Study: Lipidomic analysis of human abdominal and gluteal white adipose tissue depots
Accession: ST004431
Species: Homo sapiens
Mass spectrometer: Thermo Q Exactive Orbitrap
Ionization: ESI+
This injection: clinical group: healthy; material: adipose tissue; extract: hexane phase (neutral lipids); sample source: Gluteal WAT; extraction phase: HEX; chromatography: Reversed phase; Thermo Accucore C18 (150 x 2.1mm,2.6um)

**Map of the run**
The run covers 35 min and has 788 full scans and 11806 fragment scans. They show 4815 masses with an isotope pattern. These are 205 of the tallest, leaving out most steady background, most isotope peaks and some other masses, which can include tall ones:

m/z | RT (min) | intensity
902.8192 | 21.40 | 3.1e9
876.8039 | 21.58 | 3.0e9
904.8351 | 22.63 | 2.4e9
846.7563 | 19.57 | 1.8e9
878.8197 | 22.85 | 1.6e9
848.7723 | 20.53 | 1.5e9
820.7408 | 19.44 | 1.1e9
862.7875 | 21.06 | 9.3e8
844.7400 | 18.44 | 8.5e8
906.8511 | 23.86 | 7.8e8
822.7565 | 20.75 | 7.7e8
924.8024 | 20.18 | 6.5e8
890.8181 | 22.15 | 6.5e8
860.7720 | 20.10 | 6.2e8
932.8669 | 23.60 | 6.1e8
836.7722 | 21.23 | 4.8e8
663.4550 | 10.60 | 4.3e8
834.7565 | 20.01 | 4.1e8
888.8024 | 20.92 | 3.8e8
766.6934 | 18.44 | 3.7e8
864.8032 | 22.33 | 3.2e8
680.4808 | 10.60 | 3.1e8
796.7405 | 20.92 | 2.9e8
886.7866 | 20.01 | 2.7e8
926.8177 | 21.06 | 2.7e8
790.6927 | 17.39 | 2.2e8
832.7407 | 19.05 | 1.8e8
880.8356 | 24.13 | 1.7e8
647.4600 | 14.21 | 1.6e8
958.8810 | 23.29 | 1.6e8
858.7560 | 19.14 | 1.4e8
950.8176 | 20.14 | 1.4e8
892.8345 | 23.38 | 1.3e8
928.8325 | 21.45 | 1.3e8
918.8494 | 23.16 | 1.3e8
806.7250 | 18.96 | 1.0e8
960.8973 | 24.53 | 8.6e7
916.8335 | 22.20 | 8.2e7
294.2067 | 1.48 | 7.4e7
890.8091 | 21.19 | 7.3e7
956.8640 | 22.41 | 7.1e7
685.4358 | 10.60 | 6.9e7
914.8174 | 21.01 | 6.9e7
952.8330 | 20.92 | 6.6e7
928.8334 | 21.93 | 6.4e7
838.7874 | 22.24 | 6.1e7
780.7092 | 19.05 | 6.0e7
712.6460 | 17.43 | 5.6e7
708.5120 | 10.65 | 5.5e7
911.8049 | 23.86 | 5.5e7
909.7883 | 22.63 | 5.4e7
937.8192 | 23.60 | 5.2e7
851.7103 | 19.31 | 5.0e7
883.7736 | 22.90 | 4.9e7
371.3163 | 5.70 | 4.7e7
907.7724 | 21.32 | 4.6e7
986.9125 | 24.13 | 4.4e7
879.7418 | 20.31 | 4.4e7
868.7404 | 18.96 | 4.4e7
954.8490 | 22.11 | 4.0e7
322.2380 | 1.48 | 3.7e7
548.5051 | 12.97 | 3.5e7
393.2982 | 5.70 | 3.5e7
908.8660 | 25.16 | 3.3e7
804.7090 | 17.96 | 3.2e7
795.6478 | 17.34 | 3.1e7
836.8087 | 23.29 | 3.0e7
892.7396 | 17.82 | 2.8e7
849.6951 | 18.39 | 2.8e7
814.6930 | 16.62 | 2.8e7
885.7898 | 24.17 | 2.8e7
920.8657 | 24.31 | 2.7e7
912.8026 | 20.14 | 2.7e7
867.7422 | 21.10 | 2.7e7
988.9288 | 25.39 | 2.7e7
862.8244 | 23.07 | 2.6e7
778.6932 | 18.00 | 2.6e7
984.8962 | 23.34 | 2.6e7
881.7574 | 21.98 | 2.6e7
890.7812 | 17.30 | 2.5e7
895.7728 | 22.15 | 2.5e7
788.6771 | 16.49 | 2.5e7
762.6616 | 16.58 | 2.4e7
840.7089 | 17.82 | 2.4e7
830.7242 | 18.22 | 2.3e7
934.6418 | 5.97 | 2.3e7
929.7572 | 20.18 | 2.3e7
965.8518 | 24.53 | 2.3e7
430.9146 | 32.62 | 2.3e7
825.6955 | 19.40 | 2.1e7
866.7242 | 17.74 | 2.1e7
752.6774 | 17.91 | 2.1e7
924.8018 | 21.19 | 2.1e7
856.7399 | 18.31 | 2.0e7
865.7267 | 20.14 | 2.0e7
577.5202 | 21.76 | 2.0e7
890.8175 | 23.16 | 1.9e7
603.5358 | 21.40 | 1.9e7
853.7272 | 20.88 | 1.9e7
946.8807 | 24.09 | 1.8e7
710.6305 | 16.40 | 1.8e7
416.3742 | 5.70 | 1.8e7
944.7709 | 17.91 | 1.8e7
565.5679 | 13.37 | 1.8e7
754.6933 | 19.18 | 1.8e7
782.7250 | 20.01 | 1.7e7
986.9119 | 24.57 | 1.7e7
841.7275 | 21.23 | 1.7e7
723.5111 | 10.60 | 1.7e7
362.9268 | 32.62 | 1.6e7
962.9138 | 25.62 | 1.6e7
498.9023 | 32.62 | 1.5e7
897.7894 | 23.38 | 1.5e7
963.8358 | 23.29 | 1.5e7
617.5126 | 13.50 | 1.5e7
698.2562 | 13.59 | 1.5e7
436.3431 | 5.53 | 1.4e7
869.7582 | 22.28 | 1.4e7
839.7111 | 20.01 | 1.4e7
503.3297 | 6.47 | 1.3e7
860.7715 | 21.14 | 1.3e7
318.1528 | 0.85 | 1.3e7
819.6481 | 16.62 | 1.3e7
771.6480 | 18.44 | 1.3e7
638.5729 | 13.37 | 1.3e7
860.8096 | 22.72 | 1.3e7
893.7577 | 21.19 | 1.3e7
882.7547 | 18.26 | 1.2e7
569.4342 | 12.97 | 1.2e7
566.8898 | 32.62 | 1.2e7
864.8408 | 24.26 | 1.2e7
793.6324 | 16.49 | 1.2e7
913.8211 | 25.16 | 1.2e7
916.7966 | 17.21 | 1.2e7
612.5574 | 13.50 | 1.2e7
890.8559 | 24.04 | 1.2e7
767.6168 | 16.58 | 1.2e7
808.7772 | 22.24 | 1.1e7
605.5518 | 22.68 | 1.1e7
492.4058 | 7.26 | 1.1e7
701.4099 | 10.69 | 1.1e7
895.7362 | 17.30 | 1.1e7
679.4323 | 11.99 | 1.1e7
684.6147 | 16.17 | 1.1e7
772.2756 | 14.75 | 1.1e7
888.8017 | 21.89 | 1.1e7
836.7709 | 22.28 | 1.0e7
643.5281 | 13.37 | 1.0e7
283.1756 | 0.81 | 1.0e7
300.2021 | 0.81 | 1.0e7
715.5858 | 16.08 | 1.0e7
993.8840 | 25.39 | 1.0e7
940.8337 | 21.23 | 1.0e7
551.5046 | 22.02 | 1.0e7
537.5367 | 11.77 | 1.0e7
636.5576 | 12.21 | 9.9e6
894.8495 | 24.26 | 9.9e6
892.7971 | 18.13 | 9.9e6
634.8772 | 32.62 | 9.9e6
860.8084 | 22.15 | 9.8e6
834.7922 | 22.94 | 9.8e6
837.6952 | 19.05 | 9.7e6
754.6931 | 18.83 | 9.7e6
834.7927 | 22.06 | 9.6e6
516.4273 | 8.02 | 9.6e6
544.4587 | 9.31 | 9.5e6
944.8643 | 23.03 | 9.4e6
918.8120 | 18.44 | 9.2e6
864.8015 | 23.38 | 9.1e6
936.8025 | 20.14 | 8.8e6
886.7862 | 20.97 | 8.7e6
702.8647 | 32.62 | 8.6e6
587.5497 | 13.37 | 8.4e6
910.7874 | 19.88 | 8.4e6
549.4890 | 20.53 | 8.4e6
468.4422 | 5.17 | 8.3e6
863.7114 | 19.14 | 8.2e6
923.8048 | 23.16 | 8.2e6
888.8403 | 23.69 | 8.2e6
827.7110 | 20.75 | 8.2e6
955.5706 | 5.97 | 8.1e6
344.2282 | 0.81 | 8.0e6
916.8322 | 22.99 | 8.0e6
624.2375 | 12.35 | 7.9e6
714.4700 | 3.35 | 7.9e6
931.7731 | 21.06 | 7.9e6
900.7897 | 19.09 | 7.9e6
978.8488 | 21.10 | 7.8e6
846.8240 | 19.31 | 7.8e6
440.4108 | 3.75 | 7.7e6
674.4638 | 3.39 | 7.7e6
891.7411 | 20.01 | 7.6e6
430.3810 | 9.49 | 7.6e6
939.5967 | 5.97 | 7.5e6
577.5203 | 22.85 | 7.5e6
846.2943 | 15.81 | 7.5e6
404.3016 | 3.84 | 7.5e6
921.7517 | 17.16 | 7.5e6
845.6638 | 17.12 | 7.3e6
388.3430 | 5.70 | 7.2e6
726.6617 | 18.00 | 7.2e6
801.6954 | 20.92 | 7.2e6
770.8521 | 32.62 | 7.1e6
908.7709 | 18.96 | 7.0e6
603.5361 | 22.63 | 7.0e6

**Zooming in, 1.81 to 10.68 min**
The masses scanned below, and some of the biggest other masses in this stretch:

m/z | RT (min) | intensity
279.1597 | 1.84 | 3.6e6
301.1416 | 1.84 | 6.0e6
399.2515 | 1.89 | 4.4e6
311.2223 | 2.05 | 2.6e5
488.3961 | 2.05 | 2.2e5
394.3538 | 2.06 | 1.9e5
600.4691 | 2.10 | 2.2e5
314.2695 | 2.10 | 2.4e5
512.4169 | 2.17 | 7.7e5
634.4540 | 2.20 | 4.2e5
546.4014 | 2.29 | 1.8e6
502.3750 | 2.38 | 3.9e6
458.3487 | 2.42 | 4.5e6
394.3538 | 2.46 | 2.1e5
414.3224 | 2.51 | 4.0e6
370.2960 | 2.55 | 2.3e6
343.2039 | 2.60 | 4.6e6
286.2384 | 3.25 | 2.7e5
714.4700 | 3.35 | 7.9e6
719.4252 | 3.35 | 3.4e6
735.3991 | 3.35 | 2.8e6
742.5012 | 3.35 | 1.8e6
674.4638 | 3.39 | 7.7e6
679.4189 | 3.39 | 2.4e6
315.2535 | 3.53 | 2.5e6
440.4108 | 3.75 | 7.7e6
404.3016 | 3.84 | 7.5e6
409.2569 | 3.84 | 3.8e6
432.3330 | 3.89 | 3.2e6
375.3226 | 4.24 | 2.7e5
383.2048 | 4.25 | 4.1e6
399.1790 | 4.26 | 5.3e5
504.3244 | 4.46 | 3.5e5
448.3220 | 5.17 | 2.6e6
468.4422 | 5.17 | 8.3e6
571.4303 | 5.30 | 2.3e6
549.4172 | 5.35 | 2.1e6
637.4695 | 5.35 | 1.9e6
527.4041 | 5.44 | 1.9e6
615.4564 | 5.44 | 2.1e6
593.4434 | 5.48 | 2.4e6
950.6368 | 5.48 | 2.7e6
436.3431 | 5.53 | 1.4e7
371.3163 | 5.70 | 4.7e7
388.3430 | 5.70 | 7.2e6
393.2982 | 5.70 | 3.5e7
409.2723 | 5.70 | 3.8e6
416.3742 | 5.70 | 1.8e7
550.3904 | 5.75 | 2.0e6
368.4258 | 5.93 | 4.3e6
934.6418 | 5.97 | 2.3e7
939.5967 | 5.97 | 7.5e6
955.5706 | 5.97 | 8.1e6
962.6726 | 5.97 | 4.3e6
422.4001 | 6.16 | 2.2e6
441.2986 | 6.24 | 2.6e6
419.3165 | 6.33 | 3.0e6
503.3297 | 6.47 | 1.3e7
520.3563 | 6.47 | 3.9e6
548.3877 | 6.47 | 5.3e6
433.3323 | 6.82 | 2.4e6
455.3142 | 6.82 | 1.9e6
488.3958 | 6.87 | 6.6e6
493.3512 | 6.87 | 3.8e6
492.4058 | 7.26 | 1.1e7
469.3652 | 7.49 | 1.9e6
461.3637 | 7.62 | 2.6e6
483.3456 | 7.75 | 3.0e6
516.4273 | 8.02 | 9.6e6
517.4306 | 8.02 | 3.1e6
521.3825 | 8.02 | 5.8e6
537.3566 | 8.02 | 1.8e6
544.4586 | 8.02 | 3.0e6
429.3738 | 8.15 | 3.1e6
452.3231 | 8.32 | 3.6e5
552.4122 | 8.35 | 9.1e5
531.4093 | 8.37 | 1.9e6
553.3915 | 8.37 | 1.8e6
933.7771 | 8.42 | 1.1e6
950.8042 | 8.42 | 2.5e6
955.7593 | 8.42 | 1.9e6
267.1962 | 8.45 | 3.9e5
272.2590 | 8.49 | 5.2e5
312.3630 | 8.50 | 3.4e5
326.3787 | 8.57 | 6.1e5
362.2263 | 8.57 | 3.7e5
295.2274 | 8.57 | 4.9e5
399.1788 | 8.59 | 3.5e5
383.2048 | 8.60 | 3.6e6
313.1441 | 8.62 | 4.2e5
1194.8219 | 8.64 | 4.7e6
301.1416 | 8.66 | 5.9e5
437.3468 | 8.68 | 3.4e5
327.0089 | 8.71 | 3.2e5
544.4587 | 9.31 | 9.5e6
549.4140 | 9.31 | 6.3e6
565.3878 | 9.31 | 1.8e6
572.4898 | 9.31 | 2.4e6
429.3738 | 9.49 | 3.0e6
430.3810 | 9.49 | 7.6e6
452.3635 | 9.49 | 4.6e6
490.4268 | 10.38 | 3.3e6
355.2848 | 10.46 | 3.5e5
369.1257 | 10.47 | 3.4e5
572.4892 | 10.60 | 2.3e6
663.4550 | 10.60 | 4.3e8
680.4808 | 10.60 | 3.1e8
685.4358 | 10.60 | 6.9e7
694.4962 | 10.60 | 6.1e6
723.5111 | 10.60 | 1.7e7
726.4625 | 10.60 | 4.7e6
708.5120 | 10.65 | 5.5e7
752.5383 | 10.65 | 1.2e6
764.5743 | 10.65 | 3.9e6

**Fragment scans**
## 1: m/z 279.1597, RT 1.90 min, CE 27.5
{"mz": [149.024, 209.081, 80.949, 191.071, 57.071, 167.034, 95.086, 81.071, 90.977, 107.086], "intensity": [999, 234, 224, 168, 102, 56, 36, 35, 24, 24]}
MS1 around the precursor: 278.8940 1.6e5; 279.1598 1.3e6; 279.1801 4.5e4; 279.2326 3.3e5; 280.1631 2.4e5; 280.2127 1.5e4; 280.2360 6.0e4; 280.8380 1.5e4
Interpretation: C16H23O4+; most likely C16H22O4 as [M+H]+. No structure assigned. (p = 0.97).
Annotated peaks: 209.081: C11H13O4+; 191.071: C11H11O3+; 167.034: C8H7O4+; 149.024: C8H5O3+; 57.071: C4H9+
Possible structures for C16H22O4 [M+H]+ (probability): 2-O-pentan-2-yl 1-O-propyl benzene-1,2-dicarboxylate, CCCOC(=O)c1ccccc1C(=O)OC(C)CCC (6%); Dibutyl phthalate, CCCCOC(=O)c1ccccc1C(=O)OCCCC (4%); Diisobutyl phthalate, CC(C)COC(=O)c1ccccc1C(=O)OCC(C)C (3%); none of these (87%)

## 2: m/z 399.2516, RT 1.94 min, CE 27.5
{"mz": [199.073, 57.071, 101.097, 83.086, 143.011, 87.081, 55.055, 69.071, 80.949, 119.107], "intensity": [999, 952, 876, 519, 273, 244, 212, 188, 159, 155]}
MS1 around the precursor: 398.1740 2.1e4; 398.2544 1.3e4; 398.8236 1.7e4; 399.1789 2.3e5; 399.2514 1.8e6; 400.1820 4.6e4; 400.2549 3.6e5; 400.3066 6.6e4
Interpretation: Likely Tri(butoxyethyl)phosphate, CCCCOCCOP(=O)(OCCOCCCC)OCCOCCCC (C18H39O7P, [M+H]+). (p = 0.84). Class: Organic phosphoric acids and derivatives.
Annotated peaks: 199.073: C6H16O5P+; 143.011: C2H8O5P+; 119.107: C6H15O2+ (*OCCOCCCC); 101.097: C6H13O+ (*CCOCCCC); 87.081: C5H11O+ (*COCCCC); 83.086: C6H11+; 69.071: C5H9+; 57.071: C4H9+ (*CCCC); 55.055: C4H7+
Possible structures for C18H39O7P [M+H]+ (probability): Tri(butoxyethyl)phosphate, CCCCOCCOP(=O)(OCCOCCCC)OCCOCCCC (84%); none of these (16%)

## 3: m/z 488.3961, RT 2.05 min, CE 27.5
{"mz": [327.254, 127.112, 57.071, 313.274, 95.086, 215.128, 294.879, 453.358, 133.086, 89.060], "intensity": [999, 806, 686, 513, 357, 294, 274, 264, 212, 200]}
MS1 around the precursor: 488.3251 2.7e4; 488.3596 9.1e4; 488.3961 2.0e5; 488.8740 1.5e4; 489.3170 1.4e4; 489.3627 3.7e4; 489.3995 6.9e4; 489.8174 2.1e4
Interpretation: Best ion formula, uncertain: C27H54NO6+.
Annotated peaks: 327.254: C19H35O4+; 313.274: C19H37O3+; 127.112: C8H15O+; 95.086: C7H11+; 57.071: C4H9+

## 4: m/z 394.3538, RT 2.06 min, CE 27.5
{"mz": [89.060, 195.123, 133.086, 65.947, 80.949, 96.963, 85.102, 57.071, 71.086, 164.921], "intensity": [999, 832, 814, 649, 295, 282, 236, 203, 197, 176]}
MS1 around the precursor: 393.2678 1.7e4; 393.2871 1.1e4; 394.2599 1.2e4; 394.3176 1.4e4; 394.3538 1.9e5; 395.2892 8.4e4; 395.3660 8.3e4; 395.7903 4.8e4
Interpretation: [M+NH4]+ of C21H44O5; a weak lead is 2-[2-[2-(2-tridecoxyethoxy)ethoxy]ethoxy]ethanol, CCCCCCCCCCCCCOCCOCCOCCOCCO or something close to it. (p = 0.50). Class: Organooxygen compounds.
Annotated peaks: 195.123: C8H19O5+; 85.102: C6H13+; 71.086: C5H11+; 57.071: C4H9+
Possible structures for C21H44O5 [M+NH4]+ (probability): 2-[2-[2-(2-tridecoxyethoxy)ethoxy]ethoxy]ethanol, CCCCCCCCCCCCCOCCOCCOCCOCCO (17%); CCCCCCCCCCCC(C)OCCOCCOCCOCCO (in silico) (4%); none of these (79%)

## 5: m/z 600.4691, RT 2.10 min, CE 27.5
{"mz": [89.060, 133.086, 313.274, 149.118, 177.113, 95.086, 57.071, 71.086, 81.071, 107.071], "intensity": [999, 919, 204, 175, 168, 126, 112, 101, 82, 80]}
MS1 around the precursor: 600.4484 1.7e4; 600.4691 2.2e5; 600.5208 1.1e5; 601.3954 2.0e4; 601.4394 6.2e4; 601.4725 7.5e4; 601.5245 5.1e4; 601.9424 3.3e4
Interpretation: [M+NH4]+ of C30H62O10. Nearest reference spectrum Polidocanol, CCCCCCCCCCCCOCCOCCOCCOCCOCCOCCOCCOCCOCCO; the fit is partial, so an isomer is as likely. Chain isomers are possible.
Annotated peaks: 177.113: C8H17O4+; 133.086: C6H13O3+; 107.071: C4H11O3+; 89.060: C4H9O2+; 71.086: C5H11+; 57.071: C4H9+

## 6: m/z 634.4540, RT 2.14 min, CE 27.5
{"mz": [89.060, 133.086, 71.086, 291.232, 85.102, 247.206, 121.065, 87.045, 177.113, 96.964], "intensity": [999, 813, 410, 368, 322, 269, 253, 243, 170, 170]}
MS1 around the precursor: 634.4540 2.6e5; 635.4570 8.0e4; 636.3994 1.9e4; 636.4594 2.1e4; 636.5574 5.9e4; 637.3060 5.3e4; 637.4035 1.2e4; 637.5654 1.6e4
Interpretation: Level 3: C33H60O10 | [M+NH4]+ | Nonoxynol-9 or isomer | CCCCCCCCCc1ccc(OCCOCCOCCOCCOCCOCCOCCOCCOCCO)cc1.
Annotated peaks: 247.206: C17H27O+; 177.113: C8H17O4+; 133.086: C6H13O3+; 121.065: C8H9O+; 89.060: C4H9O2+; 87.045: C4H7O2+; 85.102: C6H13+; 71.086: C5H11+

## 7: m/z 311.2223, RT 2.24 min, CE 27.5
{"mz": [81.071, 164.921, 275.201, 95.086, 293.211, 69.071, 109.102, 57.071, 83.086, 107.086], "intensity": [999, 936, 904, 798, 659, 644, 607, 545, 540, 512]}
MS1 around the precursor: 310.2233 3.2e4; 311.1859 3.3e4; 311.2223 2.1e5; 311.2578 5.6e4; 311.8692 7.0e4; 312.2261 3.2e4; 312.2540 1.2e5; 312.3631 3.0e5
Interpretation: Ion formula C18H31O4+; adduct and structure open. (p = 1.00).
Annotated peaks: 275.201: C18H27O2+; 109.102: C8H13+; 107.086: C8H11+; 95.086: C7H11+; 83.086: C6H11+; 81.071: C6H9+; 69.071: C5H9+; 57.071: C4H9+

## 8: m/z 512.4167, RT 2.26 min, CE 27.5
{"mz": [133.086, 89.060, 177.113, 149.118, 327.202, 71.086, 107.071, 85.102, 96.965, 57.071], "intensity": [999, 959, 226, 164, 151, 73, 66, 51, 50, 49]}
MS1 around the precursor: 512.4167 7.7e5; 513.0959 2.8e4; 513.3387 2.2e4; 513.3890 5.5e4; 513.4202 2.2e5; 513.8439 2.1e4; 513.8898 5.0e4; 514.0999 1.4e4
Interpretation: Level 3: related to the [M+NH4]+ ion of Polidocanol, CCCCCCCCCCCCOCCOCCOCCOCCOCCOCCOCCOCCOCCO, with -C4H8O2 (-88.0524 Da). 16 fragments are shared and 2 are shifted. Ion C26H58NO8+, neutral C26H54O8. The formula is firmer than the structure.
Annotated peaks: 177.113: C8H17O4+; 133.086: C6H13O3+; 107.071: C4H11O3+; 89.060: C4H9O2+; 85.102: C6H13+; 71.086: C5H11+; 57.071: C4H9+

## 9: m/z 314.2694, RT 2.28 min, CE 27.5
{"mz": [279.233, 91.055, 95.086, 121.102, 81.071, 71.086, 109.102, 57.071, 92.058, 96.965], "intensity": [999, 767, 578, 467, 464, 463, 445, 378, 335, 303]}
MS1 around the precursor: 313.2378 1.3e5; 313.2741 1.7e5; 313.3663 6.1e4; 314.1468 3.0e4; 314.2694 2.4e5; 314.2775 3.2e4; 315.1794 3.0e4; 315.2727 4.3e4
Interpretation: Ion formula C18H36NO3+; adduct and structure open. (p = 1.00).
Annotated peaks: 279.233: C18H31O2+; 109.102: C8H13+; 95.086: C7H11+; 91.055: C7H7+; 81.071: C6H9+; 71.086: C5H11+; 57.071: C4H9+

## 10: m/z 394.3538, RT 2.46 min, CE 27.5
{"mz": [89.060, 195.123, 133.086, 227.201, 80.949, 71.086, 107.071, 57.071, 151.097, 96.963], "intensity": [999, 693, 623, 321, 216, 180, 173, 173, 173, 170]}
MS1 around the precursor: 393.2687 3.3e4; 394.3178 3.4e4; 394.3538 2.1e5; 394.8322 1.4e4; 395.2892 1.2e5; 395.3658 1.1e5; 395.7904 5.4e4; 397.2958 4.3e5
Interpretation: [M+NH4]+ of C21H44O5; a weak lead is 2-[2-[2-(2-tridecoxyethoxy)ethoxy]ethoxy]ethanol, CCCCCCCCCCCCCOCCOCCOCCOCCO or something close to it. (p = 0.51). Class: Organooxygen compounds.
Annotated peaks: 195.123: C8H19O5+; 151.097: C6H15O4+; 107.071: C4H11O3+; 71.086: C5H11+; 57.071: C4H9+

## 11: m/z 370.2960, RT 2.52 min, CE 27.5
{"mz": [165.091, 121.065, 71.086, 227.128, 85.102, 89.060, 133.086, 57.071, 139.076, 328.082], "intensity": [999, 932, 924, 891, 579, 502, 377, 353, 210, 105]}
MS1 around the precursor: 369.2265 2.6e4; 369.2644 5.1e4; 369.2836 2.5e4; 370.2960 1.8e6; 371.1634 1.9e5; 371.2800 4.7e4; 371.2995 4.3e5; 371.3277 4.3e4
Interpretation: C21H40NO4+; most likely C21H36O4 as [M+NH4]+. No structure assigned. (p = 0.98).
Annotated peaks: 227.128: C12H19O4+; 165.091: C10H13O2+; 139.076: C8H11O2+; 121.065: C8H9O+; 85.102: C6H13+; 71.086: C5H11+; 57.071: C4H9+

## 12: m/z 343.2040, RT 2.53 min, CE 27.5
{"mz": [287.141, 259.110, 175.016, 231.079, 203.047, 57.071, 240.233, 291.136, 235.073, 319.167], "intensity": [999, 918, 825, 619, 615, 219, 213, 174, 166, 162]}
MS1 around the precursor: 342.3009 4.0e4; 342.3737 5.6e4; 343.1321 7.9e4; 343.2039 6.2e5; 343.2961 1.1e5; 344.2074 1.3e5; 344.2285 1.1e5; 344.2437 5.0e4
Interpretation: C18H32O4P+; most likely C18H31O4P as [M+H]+. No structure assigned. (p = 0.97).
Annotated peaks: 287.141: C14H24O4P+; 259.110: C12H20O4P+; 231.079: C10H16O4P+; 203.047: C8H12O4P+; 175.016: C6H8O4P+; 57.071: C4H9+
Possible structures for C18H31O4P [M+H]+ (probability): (2,4-ditert-butylphenyl) diethyl phosphate, CCOP(=O)(OCC)Oc1ccc(C(C)(C)C)cc1C(C)(C)C (33%); 2,6-ditert-butyl-4-diethoxyphosphorylphenol, CCOP(=O)(OCC)c1cc(C(C)(C)C)c(O)c(C(C)(C)C)c1 (13%); none of these (54%)

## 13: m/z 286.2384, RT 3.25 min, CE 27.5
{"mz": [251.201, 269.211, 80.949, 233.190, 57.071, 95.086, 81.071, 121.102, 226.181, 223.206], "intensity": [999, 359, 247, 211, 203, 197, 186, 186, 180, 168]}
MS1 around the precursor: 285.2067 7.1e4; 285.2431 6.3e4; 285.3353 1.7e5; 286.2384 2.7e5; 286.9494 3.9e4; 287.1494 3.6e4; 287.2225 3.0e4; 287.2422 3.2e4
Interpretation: Best ion formula, uncertain: C16H32NO3+. (p = 0.86).
Annotated peaks: 251.201: C16H27O2+; 233.190: C16H25O+; 226.181: C13H24NO2+; 223.206: C15H27O+; 95.086: C7H11+; 81.071: C6H9+; 57.071: C4H9+

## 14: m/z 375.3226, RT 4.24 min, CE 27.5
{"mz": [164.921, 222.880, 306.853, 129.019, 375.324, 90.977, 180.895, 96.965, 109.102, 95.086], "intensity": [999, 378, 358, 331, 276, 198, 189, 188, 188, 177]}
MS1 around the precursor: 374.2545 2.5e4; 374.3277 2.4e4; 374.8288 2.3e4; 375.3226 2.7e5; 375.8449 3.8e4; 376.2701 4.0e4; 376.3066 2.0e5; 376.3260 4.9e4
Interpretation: Ion formula C20H43N2O4+; adduct and structure open. This ion alone may not settle the call. Some main peaks are unassigned, so the spectrum may be mixed.

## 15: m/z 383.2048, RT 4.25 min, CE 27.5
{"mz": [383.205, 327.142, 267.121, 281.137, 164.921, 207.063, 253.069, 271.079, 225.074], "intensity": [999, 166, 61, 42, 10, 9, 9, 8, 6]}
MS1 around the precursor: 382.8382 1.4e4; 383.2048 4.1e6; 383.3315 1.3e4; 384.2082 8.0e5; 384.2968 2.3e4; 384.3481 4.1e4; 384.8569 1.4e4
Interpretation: Likely Tributyl citrate, CCCCOC(=O)CC(O)(CC(=O)OCCCC)C(=O)OCCCC (C18H32O7, [M+Na]+). (p = 0.89). Class: Carboxylic acids and derivatives.
Annotated peaks: 383.205: C18H32NaO7+ (precursor); 327.142: C14H24NaO7+; 281.137: C13H22NaO5+; 271.079: C10H16NaO7+; 267.121: C12H20NaO5+; 253.069: C10H14NaO6+; 207.063: C9H12NaO4+
Possible structures for C18H32O7 [M+Na]+ (probability): Tributyl citrate, CCCCOC(=O)CC(O)(CC(=O)OCCCC)C(=O)OCCCC (89%); tris(2-methylpropyl) 2-hydroxypropane-1,2,3-tricarboxylate, CC(C)COC(=O)CC(O)(CC(=O)OCC(C)C)C(=O)OCC(C)C (6%); none of these (5%)

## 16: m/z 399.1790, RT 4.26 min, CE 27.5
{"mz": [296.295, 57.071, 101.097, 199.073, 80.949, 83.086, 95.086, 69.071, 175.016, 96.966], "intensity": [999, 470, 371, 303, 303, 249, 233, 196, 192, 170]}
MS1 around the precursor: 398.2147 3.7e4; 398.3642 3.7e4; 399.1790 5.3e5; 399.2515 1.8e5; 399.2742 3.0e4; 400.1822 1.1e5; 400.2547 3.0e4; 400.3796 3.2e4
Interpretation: Ion formula C18H32KO7+; adduct and structure open. (p = 0.97). Class: Carboxylic acids and derivatives. This ion alone may not settle the call.
Annotated peaks: 199.073: C8H16KO3+; 175.016: C8H8KO2+; 101.097: C6H13O+; 95.086: C7H11+; 83.086: C6H11+; 69.071: C5H9+; 57.071: C4H9+

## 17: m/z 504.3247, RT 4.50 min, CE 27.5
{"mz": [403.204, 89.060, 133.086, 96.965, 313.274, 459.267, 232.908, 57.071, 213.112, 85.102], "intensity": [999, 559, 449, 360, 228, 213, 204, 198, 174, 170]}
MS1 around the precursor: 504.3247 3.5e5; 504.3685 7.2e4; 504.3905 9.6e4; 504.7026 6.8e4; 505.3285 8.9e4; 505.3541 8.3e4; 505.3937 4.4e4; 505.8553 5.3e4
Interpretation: Neutral losses: C2H7N to 459.267. Low-mass fragments fit 133.086 C6H13O3+, 89.060 C4H9O2+, 85.102 C6H13+, 57.071 C4H9+. Possible markers: 133.086 (polyethylene glycol unit), 89.060 (polyethylene glycol unit). No confident formula. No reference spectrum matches.

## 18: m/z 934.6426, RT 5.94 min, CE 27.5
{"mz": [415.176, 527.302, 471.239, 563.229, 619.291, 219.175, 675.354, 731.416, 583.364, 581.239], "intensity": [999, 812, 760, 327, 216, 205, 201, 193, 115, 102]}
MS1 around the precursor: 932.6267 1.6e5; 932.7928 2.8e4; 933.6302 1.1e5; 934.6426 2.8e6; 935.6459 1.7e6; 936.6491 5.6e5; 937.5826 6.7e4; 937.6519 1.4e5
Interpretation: [M+NH4]+ of C56H84O10; best candidate, uncertain: CC(C)(C)c1cc(CCC(=O)OCC(CO)(COC(=O)CCc2cc(C(C)(C)C)c(O)c(C(C)(C)C)c2)COC(=O)CCc2cc(C(C)(C)C)c(O)c(C(C)(C)C)c2)cc(C(C)(C)C)c1O. (p = 0.70).
Annotated peaks: 583.364: C35H51O7+; 581.239: C32H37O10+; 527.302: C31H43O7+; 471.239: C27H35O7+; 415.176: C23H27O7+; 219.175: C15H23O+
Possible structures for C56H84O10 [M+NH4]+ (probability): CC(C)(C)c1cc(CCC(=O)OCC(CO)(COC(=O)CCc2cc(C(C)(C)C)c(O)c(C(C)(C)C)c2)COC(=O)CCc2cc(C(C)(C)C)c(O)c(C(C)(C)C)c2)cc(C(C)(C)C)c1O (70%); none of these (30%)

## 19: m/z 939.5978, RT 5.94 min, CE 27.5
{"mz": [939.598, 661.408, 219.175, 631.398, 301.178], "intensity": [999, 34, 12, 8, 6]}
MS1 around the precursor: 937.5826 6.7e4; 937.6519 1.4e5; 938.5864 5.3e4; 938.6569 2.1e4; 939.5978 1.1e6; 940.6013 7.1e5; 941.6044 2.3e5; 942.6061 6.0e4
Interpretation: Elutes with scan 18, and the two masses fit one molecule, C56H84O10, as [M+NH4]+ there and [M+Na]+ here. So this ion is probably C56H84NaO10+.

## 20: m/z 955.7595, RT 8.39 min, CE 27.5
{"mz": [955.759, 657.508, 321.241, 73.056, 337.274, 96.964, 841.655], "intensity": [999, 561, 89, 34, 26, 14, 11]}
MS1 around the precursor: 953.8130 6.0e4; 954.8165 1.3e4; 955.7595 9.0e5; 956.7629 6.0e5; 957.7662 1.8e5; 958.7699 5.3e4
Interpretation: Best ion formula, uncertain: C57H104NaO9+.
Annotated peaks: 955.759: C57H104NaO9+ (precursor); 657.508: C39H70NaO6+; 321.241: C18H34NaO3+

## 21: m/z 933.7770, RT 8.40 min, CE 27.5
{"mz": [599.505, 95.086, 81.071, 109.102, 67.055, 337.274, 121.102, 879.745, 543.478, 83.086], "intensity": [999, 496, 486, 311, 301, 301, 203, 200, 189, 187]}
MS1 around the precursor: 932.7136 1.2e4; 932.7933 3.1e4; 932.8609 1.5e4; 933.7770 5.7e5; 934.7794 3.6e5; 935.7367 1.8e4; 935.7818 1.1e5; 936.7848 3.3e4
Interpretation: Elutes with scan 20, and together they fit one molecule, C57H104O9, as [M+Na]+ there and [M+H]+ here. The ion is then C57H105O9+.
Annotated peaks: 879.745: C57H99O6+; 599.505: C39H67O4+; 543.478: C36H63O3+; 109.102: C8H13+; 95.086: C7H11+; 83.086: C6H11+; 81.071: C6H9+; 67.055: C5H7+

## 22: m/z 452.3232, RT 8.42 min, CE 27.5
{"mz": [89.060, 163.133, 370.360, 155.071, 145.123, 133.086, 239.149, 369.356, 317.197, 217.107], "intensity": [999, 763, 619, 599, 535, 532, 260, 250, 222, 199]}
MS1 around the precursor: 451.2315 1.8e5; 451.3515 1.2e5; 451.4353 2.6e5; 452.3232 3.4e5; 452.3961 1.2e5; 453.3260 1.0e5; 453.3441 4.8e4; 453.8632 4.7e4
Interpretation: Likely Bis[2-(2-butoxyethoxy)ethyl] hexandioate, CCCCOCCOCCOC(=O)CCCCC(=O)OCCOCCOCCCC (C22H42O8, [M+NH4]+). (p = 0.70).
Annotated peaks: 239.149: C10H23O6+; 217.107: C10H17O5+; 163.133: C8H19O3+ (*OCCOCCOCCCC); 155.071: C8H11O3+; 145.123: C8H17O2+ (*CCOCCOCCCC); 133.086: C6H13O3+; 89.060: C4H9O2+
Possible structures for C22H42O8 [M+NH4]+ (probability): Bis[2-(2-butoxyethoxy)ethyl] hexandioate, CCCCOCCOCCOC(=O)CCCCC(=O)OCCOCCOCCCC (70%); none of these (30%)

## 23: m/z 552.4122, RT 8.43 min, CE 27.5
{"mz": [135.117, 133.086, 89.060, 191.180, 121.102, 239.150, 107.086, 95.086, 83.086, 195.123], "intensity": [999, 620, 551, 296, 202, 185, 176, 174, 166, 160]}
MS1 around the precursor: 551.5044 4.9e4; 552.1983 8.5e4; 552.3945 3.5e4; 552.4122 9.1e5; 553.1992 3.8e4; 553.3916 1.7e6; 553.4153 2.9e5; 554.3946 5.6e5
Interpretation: Best ion formula, uncertain: C28H58NO9+. (p = 0.64).
Annotated peaks: 239.150: C10H23O6+; 195.123: C8H19O5+; 191.180: C14H23+; 133.086: C6H13O3+; 107.086: C8H11+; 95.086: C7H11+; 89.060: C4H9O2+; 83.086: C6H11+

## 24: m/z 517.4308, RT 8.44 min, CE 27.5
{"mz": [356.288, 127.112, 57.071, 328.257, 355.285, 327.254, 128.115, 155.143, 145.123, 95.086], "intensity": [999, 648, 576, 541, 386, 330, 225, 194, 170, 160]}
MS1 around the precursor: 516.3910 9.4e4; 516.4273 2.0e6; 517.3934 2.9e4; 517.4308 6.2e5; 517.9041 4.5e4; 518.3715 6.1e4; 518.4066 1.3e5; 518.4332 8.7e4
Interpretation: Ion formula C29H58NO6+; adduct and structure open. (p = 0.98) Class: Glycerolipids. The selected precursor is its M+1 isotope peak.

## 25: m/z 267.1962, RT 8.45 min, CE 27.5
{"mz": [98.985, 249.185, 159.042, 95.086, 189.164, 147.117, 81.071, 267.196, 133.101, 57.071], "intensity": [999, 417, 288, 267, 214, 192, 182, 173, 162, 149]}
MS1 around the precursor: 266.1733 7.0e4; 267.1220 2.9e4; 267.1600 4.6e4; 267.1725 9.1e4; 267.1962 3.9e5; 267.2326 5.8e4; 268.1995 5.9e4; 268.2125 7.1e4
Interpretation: Ion formula C16H27O3+; adduct and structure open. (p = 0.96).
Annotated peaks: 267.196: C16H27O3+ (precursor); 249.185: C16H25O2+; 189.164: C14H21+; 147.117: C11H15+; 133.101: C10H13+; 95.086: C7H11+; 81.071: C6H9+; 57.071: C4H9+

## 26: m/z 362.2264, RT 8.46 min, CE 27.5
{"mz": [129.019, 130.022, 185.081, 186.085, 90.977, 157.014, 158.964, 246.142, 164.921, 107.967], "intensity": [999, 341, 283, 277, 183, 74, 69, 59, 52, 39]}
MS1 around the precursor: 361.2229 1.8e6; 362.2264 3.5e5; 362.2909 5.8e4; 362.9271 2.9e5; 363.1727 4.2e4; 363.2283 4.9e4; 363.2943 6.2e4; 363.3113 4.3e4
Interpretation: Likely Tributyl citrate, CCCCOC(=O)CC(O)(CC(=O)OCCCC)C(=O)OCCCC (C18H32O7, [M+H]+). (p = 0.77) Class: Carboxylic acids and derivatives. The selected precursor is its M+1 isotope peak.

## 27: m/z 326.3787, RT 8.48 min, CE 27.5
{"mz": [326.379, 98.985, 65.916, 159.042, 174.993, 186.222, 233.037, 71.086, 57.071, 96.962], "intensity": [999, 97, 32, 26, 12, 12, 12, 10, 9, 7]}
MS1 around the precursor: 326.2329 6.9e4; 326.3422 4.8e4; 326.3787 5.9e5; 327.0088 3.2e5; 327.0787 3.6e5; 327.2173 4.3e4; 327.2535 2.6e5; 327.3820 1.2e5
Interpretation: Best ion formula, uncertain: C22H48N+.

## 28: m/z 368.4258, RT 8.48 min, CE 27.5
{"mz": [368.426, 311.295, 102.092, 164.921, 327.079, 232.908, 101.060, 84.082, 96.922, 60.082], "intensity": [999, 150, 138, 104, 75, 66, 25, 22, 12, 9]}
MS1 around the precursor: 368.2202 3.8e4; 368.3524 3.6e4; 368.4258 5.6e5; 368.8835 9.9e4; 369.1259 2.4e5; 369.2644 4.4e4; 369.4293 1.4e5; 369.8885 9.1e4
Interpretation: Best ion formula, uncertain: C25H54N+. This spectrum alone may not be enough to confirm it.

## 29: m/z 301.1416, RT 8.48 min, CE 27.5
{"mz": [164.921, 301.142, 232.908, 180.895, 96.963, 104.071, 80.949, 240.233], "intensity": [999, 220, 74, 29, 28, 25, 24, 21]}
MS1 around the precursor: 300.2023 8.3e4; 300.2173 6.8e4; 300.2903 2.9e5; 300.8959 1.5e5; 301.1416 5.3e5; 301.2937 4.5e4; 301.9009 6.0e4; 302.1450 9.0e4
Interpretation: Ion formula C16H22NaO4+; adduct and structure open. This ion alone may not settle the call. Some main peaks are unassigned, so the spectrum may be mixed.

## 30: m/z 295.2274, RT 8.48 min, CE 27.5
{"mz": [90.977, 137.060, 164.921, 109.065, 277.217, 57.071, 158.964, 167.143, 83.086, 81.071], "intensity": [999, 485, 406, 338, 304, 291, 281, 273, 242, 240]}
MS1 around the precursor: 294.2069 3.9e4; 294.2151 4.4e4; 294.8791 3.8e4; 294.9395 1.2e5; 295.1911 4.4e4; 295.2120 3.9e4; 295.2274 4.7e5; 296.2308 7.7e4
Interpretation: Ion formula C18H31O3+; adduct and structure open. (p = 0.99).
Annotated peaks: 167.143: C11H19O+; 137.060: C8H9O2+; 109.065: C7H9O+; 83.086: C6H11+; 81.071: C6H9+; 57.071: C4H9+

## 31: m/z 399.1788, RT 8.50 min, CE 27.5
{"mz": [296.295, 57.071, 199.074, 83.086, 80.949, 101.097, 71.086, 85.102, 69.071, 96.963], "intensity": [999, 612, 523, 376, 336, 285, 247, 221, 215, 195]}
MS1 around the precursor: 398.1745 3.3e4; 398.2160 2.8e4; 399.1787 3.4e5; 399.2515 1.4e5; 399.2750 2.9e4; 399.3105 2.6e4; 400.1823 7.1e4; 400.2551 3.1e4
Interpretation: Ion formula C18H32KO7+; adduct and structure open. This ion alone may not settle the call. (p = 0.97).
Annotated peaks: 199.074: C8H16KO3+; 101.097: C6H13O+; 85.102: C6H13+; 83.086: C6H11+; 71.086: C5H11+; 69.071: C5H9+; 57.071: C4H9+

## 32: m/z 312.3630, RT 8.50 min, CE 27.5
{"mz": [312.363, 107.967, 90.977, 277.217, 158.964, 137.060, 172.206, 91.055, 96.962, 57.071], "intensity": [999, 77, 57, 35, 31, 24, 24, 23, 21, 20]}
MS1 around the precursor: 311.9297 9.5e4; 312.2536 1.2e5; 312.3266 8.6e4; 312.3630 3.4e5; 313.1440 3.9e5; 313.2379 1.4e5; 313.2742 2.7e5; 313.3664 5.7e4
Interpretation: Best ion formula, uncertain: C21H46N+. This spectrum alone may not be enough to confirm it. The spectrum may be mixed.

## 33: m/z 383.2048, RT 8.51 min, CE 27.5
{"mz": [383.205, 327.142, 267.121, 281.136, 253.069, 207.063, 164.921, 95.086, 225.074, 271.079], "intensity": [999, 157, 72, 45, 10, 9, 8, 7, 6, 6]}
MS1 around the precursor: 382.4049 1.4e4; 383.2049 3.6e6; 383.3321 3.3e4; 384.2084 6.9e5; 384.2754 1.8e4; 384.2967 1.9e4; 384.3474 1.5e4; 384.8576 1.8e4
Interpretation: Ion formula C18H32NaO7+; adduct and structure open.

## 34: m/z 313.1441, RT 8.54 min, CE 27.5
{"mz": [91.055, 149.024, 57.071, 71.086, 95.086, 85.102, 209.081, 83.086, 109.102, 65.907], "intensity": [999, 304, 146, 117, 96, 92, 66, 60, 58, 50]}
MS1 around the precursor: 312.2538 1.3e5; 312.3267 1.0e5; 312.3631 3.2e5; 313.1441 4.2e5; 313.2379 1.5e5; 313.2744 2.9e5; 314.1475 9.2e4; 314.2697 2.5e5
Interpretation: [M+H]+ of C19H20O4; probably Benzyl butyl phthalate, CCCCOC(=O)c1ccccc1C(=O)OCc1ccccc1 or a near isomer. (p = 0.87) Class: Benzene and substituted derivatives. The spectrum may be mixed.
Annotated peaks: 209.081: C11H13O4+; 149.024: C8H5O3+; 109.102: C8H13+; 95.086: C7H11+; 91.055: C7H7+; 85.102: C6H13+; 83.086: C6H11+; 71.086: C5H11+; 57.071: C4H9+

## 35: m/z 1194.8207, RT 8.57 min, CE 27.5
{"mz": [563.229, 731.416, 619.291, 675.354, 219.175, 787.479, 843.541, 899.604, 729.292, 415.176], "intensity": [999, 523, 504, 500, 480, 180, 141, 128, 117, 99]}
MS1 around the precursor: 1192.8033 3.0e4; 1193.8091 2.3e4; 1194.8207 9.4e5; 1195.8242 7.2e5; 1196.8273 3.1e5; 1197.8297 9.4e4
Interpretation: Best ion formula, uncertain: C73H112NO12+.

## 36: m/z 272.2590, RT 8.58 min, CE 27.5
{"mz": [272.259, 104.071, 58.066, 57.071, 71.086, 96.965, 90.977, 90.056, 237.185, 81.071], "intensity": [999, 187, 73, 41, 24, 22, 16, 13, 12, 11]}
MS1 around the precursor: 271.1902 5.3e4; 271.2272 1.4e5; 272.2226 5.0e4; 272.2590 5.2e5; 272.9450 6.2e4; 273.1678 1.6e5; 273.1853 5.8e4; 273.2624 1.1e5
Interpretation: [M+H]+ of C16H33NO2; probably 2-(Dodecyldimethylammonio)acetate, CCCCCCCCCCCC[N+](C)(C)CC(=O)[O-] or a near isomer. (p = 0.72).
Annotated peaks: 272.259: C16H34NO2+ (precursor); 104.071: C4H10NO2+; 90.056: C3H8NO2+; 81.071: C6H9+; 71.086: C5H11+; 58.066: C3H8N+; 57.071: C4H9+

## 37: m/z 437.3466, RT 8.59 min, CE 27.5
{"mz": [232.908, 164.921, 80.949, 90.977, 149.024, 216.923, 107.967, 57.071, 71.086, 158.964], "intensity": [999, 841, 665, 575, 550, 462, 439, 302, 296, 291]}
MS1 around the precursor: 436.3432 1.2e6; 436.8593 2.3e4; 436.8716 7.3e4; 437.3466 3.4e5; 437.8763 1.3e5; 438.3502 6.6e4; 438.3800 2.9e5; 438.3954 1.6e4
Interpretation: Ion formula C26H46NO4+; adduct and structure open. The selected precursor is its M+1 isotope peak.

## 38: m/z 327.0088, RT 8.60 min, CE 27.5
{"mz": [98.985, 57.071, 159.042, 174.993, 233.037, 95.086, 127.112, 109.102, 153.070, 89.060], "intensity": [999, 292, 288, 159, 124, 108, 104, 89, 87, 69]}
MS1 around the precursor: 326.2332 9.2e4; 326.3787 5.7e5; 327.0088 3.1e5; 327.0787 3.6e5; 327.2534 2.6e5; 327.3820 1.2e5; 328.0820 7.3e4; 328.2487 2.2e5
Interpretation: Best ion formula, uncertain: C9H19Cl3O4P+. The spectrum may be mixed.

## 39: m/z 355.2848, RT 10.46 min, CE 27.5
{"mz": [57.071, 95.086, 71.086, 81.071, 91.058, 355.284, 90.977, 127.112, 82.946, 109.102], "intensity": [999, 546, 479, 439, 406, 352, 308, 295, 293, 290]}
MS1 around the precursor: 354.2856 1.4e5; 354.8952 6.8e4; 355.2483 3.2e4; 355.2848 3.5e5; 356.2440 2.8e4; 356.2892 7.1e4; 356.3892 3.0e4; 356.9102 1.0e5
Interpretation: Ion formula C21H39O4+; adduct and structure open. (p = 0.98).
Annotated peaks: 355.284: C21H39O4+ (precursor); 127.112: C8H15O+; 109.102: C8H13+; 95.086: C7H11+; 81.071: C6H9+; 71.086: C5H11+; 57.071: C4H9+

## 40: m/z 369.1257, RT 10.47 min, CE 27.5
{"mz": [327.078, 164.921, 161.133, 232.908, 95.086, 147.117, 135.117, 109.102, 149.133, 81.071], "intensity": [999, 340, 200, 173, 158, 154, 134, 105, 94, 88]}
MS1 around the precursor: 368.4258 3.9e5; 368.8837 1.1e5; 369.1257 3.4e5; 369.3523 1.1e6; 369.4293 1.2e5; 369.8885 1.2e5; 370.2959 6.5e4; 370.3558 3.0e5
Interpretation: Best ion formula, uncertain: C21H22O4P+. The spectrum may be mixed.

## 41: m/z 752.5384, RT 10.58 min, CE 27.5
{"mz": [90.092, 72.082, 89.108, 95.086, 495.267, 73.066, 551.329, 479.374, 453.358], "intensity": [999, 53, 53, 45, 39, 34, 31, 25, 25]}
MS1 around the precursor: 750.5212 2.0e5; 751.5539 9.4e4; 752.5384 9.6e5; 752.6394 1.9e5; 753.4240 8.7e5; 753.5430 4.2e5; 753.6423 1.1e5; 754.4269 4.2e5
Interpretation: Low-mass fragments fit 90.092 C4H12NO+, 89.108 C4H13N2+, 72.082 C4H10N+. No confident formula. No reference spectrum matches.

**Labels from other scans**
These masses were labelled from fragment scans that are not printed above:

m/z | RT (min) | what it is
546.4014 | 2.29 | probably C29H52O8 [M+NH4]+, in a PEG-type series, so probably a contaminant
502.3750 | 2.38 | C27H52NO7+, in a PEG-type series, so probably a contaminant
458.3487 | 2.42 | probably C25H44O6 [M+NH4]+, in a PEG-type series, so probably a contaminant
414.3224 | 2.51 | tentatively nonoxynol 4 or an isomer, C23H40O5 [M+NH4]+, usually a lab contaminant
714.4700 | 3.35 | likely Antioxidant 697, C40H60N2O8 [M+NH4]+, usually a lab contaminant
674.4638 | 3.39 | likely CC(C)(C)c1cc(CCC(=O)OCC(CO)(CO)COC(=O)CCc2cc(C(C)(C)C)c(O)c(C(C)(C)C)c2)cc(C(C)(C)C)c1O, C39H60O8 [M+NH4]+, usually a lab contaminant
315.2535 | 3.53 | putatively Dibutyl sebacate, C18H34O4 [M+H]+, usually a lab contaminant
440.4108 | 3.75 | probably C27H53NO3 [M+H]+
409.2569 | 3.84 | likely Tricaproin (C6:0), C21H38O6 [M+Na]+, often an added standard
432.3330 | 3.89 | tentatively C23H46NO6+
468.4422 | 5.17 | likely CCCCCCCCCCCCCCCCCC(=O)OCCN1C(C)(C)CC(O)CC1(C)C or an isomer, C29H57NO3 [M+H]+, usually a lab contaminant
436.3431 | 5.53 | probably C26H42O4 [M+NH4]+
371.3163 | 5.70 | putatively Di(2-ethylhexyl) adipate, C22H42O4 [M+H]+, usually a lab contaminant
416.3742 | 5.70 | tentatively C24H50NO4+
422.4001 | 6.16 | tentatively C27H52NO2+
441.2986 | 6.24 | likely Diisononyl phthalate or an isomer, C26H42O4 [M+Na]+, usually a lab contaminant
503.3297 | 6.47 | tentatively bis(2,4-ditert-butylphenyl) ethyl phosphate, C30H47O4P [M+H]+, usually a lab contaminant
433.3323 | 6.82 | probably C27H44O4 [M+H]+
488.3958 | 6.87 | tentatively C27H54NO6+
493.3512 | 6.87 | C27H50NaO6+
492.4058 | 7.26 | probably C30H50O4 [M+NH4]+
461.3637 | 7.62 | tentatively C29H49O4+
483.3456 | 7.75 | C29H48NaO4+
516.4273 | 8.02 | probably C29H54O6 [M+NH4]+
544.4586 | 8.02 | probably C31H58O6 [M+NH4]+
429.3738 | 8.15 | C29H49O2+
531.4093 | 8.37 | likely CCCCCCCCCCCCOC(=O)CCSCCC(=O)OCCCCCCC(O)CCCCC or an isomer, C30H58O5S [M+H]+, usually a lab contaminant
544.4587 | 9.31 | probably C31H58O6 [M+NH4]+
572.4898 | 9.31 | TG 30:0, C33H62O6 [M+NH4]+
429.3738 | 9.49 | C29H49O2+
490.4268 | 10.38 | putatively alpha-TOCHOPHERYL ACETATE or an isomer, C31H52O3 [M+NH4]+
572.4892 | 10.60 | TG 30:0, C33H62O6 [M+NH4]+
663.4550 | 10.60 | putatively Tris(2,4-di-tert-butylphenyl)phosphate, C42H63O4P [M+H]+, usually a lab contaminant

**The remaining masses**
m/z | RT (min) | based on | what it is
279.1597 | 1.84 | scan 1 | probably C16H22O4 [M+H]+
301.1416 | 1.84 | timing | probably [M+Na]+ of the molecule that gives 279.1597 (C16H22O4)
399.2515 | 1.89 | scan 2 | likely Tri(butoxyethyl)phosphate, C18H39O7P [M+H]+, usually a lab contaminant
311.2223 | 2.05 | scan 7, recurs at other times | C18H31O4+ (perhaps background, or a peak's tail)
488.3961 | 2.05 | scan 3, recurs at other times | tentatively C27H54NO6+ (perhaps background, or a peak's tail)
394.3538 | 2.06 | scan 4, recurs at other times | tentatively 2-[2-[2-(2-tridecoxyethoxy)ethoxy]ethoxy]ethanol or an isomer, C21H44O5 [M+NH4]+, usually a lab contaminant (perhaps background, or a peak's tail)
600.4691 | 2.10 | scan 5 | tentatively Polidocanol or an isomer, C30H62O10 [M+NH4]+, usually a lab contaminant
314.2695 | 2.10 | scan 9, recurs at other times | C18H36NO3+ (perhaps background, or a peak's tail)
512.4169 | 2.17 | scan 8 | probably C26H54O8 [M+NH4]+
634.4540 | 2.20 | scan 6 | tentatively Nonoxynol-9 or an isomer, C33H60O10 [M+NH4]+, usually a lab contaminant
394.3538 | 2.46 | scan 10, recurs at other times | tentatively 2-[2-[2-(2-tridecoxyethoxy)ethoxy]ethoxy]ethanol or an isomer, C21H44O5 [M+NH4]+, usually a lab contaminant (perhaps background, or a peak's tail)
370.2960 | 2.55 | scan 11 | probably C21H36O4 [M+NH4]+, in a PEG-type series, so probably a contaminant
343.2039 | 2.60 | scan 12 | probably C18H31O4P [M+H]+
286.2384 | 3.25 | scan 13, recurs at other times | tentatively C16H32NO3+ (perhaps background, or a peak's tail)
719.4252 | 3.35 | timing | probably [M+Na]+ of the molecule that gives 714.4700 (likely Antioxidant 697), usually a lab contaminant
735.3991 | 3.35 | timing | probably [M+K]+ of the molecule that gives 714.4700 (likely Antioxidant 697), usually a lab contaminant
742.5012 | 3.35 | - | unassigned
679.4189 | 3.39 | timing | probably [M+Na]+ of the molecule that gives 674.4638 (C39H60O8), usually a lab contaminant
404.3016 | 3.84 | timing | probably [M+NH4]+ of the molecule that gives 409.2569 (likely Tricaproin (C6:0)), often an added standard
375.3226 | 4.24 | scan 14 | probably C20H43N2O4+ (the spectrum may be mixed)
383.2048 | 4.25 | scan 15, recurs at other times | likely Tributyl citrate, C18H32O7 [M+Na]+, usually a lab contaminant (perhaps background, or a peak's tail)
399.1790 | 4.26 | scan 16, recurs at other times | probably C18H32KO7+ (perhaps background, or a peak's tail)
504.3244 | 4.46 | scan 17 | unassigned
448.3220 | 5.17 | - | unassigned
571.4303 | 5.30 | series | probably a PEG-type polymer or detergent, in a series with steps of C2H4O
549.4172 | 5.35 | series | probably a PEG-type polymer or detergent, in a series with steps of C2H4O
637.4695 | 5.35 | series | probably a PEG-type polymer or detergent, in a series with steps of C2H4O
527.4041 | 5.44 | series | probably a PEG-type polymer or detergent, in a series with steps of C2H4O
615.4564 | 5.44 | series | probably a PEG-type polymer or detergent, in a series with steps of C2H4O
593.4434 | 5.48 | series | probably a PEG-type polymer or detergent, in a series with steps of C2H4O
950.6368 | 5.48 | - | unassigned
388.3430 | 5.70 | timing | probably [M+NH4]+ of the molecule that gives 371.3163 (putatively Di(2-ethylhexyl) adipate), usually a lab contaminant
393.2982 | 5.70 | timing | probably [M+Na]+ of the molecule that gives 371.3163 (putatively Di(2-ethylhexyl) adipate), usually a lab contaminant
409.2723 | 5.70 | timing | probably [M+K]+ of the molecule that gives 371.3163 (putatively Di(2-ethylhexyl) adipate), usually a lab contaminant
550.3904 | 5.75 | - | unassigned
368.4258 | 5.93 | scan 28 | tentatively C25H54N+
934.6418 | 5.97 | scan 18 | tentatively CC(C)(C)c1cc(CCC(=O)OCC(CO)(COC(=O)CCc2cc(C(C)(C)C)c(O)c(C(C)(C)C)c2)COC(=O)CCc2cc(C(C)(C)C)c(O)c(C(C)(C)C)c2)cc(C(C)(C)C)c1O, C56H84O10 [M+NH4]+, usually a lab contaminant
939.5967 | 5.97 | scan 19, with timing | probably [M+Na]+ of the molecule that gives 934.6418 (C56H84O10), usually a lab contaminant
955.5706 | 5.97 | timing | probably [M+K]+ of the molecule that gives 934.6418 (C56H84O10), usually a lab contaminant
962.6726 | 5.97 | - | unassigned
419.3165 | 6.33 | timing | probably [M+H]+ of the molecule that gives 441.2986 (likely Diisononyl phthalate or an isomer), usually a lab contaminant
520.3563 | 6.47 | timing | probably [M+NH4]+ of the molecule that gives 503.3297 (tentatively bis(2,4-ditert-butylphenyl) ethyl phosphate), usually a lab contaminant
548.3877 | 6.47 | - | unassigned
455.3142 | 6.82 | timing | probably [M+Na]+ of the molecule that gives 433.3323 (C27H44O4)
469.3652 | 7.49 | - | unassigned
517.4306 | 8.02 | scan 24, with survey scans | probably an isotope peak of 516.4273
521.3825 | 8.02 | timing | probably [M+Na]+ of the molecule that gives 516.4273 (C29H54O6)
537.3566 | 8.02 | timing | probably [M+K]+ of the molecule that gives 516.4273 (C29H54O6)
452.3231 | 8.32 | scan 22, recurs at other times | likely Bis[2-(2-butoxyethoxy)ethyl] hexandioate, C22H42O8 [M+NH4]+, usually a lab contaminant (perhaps background, or a peak's tail)
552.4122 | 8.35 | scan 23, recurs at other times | tentatively C28H58NO9+ (perhaps background, or a peak's tail)
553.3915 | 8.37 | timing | probably [M+Na]+ of the molecule that gives 531.4093 (likely CCCCCCCCCCCCOC(=O)CCSCCC(=O)OCCCCCCC(O)CCCCC or an isomer), usually a lab contaminant
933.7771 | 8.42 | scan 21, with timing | probably [M+H]+ of the molecule that gives 955.7593 (tentatively C57H104O9)
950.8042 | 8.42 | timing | probably [M+NH4]+ of the molecule that gives 955.7593 (tentatively C57H104O9)
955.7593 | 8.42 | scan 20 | tentatively C57H104NaO9+, which with 933.7771 and 950.8042 fits [M+Na]+ of C57H104O9
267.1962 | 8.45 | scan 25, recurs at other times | C16H27O3+ (perhaps background, or a peak's tail)
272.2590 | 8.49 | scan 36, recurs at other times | likely 2-(Dodecyldimethylammonio)acetate or an isomer, C16H33NO2 [M+H]+, usually a lab contaminant (perhaps background, or a peak's tail)
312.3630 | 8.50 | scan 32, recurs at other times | tentatively C21H46N+ (the spectrum may be mixed) (perhaps background, or a peak's tail)
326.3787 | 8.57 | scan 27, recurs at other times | tentatively C22H48N+ (perhaps background, or a peak's tail)
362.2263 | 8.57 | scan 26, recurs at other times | perhaps an isotope peak of C18H33O7+ (perhaps background, or a peak's tail)
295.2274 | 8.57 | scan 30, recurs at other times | C18H31O3+ (perhaps background, or a peak's tail)
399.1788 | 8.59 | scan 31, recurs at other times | probably C18H32KO7+ (perhaps background, or a peak's tail)
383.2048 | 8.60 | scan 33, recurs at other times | probably C18H32NaO7+ (perhaps background, or a peak's tail)
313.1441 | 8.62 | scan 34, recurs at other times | likely Benzyl butyl phthalate or an isomer, C19H20O4 [M+H]+ (the spectrum may be mixed), usually a lab contaminant (perhaps background, or a peak's tail)
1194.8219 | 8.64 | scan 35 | tentatively C73H112NO12+
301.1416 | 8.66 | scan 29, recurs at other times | probably C16H22NaO4+ (the spectrum may be mixed) (perhaps background, or a peak's tail)
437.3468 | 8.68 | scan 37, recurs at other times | perhaps an isotope peak of C26H46NO4+ (perhaps background, or a peak's tail)
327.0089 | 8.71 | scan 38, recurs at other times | tentatively C9H19Cl3O4P+ (the spectrum may be mixed) (perhaps background, or a peak's tail)
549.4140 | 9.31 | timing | probably [M+Na]+ of the molecule that gives 544.4587 (C31H58O6)
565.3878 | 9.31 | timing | probably [M+K]+ of the molecule that gives 544.4587 (C31H58O6)
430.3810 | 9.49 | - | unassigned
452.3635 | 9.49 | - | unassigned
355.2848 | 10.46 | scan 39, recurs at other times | C21H39O4+ (perhaps background, or a peak's tail)
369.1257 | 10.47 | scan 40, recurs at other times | tentatively C21H22O4P+ (the spectrum may be mixed) (perhaps background, or a peak's tail)
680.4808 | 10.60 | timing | probably [M+NH4]+ of the molecule that gives 663.4550 (putatively Tris(2,4-di-tert-butylphenyl)phosphate), usually a lab contaminant
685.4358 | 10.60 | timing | probably [M+Na]+ of the molecule that gives 663.4550 (putatively Tris(2,4-di-tert-butylphenyl)phosphate), usually a lab contaminant
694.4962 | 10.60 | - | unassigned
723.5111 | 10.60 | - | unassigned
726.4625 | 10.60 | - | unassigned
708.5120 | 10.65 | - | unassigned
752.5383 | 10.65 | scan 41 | unassigned
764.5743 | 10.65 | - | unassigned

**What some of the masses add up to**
- At 1.84 min, 2 masses probably come from one molecule, C16H22O4: 279.1597 [M+H]+ and 301.1416 [M+Na]+.
- At 3.35 min, 3 masses probably come from one molecule, likely Antioxidant 697 (C40H60N2O8), usually a lab contaminant: 714.4700 [M+NH4]+, 719.4252 [M+Na]+ and 735.3991 [M+K]+.
- At 3.39 min, 2 masses probably come from one molecule, likely CC(C)(C)c1cc(CCC(=O)OCC(CO)(CO)COC(=O)CCc2cc(C(C)(C)C)c(O)c(C(C)(C)C)c2)cc(C(C)(C)C)c1O (C39H60O8), usually a lab contaminant: 674.4638 [M+NH4]+ and 679.4189 [M+Na]+.
- At 3.84 min, 2 masses probably come from one molecule, likely Tricaproin (C6:0) (C21H38O6), often an added standard: 409.2569 [M+Na]+ and 404.3016 [M+NH4]+.
- At 5.70 min, 4 masses probably come from one molecule, putatively Di(2-ethylhexyl) adipate (C22H42O4), usually a lab contaminant: 371.3163 [M+H]+, 393.2982 [M+Na]+, 388.3430 [M+NH4]+ and 409.2723 [M+K]+.
- At 5.97 min, 3 masses probably come from one molecule, tentatively CC(C)(C)c1cc(CCC(=O)OCC(CO)(COC(=O)CCc2cc(C(C)(C)C)c(O)c(C(C)(C)C)c2)COC(=O)CCc2cc(C(C)(C)C)c(O)c(C(C)(C)C)c2)cc(C(C)(C)C)c1O (C56H84O10), usually a lab contaminant: 934.6418 [M+NH4]+, 939.5967 [M+Na]+ and 955.5706 [M+K]+.
- At 6.24 min, 2 masses probably come from one molecule, likely Diisononyl phthalate or an isomer (C26H42O4), usually a lab contaminant: 441.2986 [M+Na]+ and 419.3165 [M+H]+.
- At 6.47 min, 2 masses probably come from one molecule, tentatively bis(2,4-ditert-butylphenyl) ethyl phosphate (C30H47O4P), usually a lab contaminant: 503.3297 [M+H]+ and 520.3563 [M+NH4]+.
- At 6.82 min, 2 masses probably come from one molecule, C27H44O4: 433.3323 [M+H]+ and 455.3142 [M+Na]+.
- At 8.02 min, 3 masses probably come from one molecule, C29H54O6: 516.4273 [M+NH4]+, 521.3825 [M+Na]+ and 537.3566 [M+K]+.
- At 8.37 min, 2 masses probably come from one molecule, likely CCCCCCCCCCCCOC(=O)CCSCCC(=O)OCCCCCCC(O)CCCCC or an isomer (C30H58O5S), usually a lab contaminant: 531.4093 [M+H]+ and 553.3915 [M+Na]+.
- At 8.42 min, 3 masses probably come from one molecule, C57H104O9: 955.7593 [M+Na]+, 933.7771 [M+H]+ and 950.8042 [M+NH4]+.
- At 9.31 min, 3 masses probably come from one molecule, C31H58O6: 544.4587 [M+NH4]+, 549.4140 [M+Na]+ and 565.3878 [M+K]+.
- At 10.60 min, 3 masses probably come from one molecule, putatively Tris(2,4-di-tert-butylphenyl)phosphate (C42H63O4P), usually a lab contaminant: 663.4550 [M+H]+, 685.4358 [M+Na]+ and 680.4808 [M+NH4]+.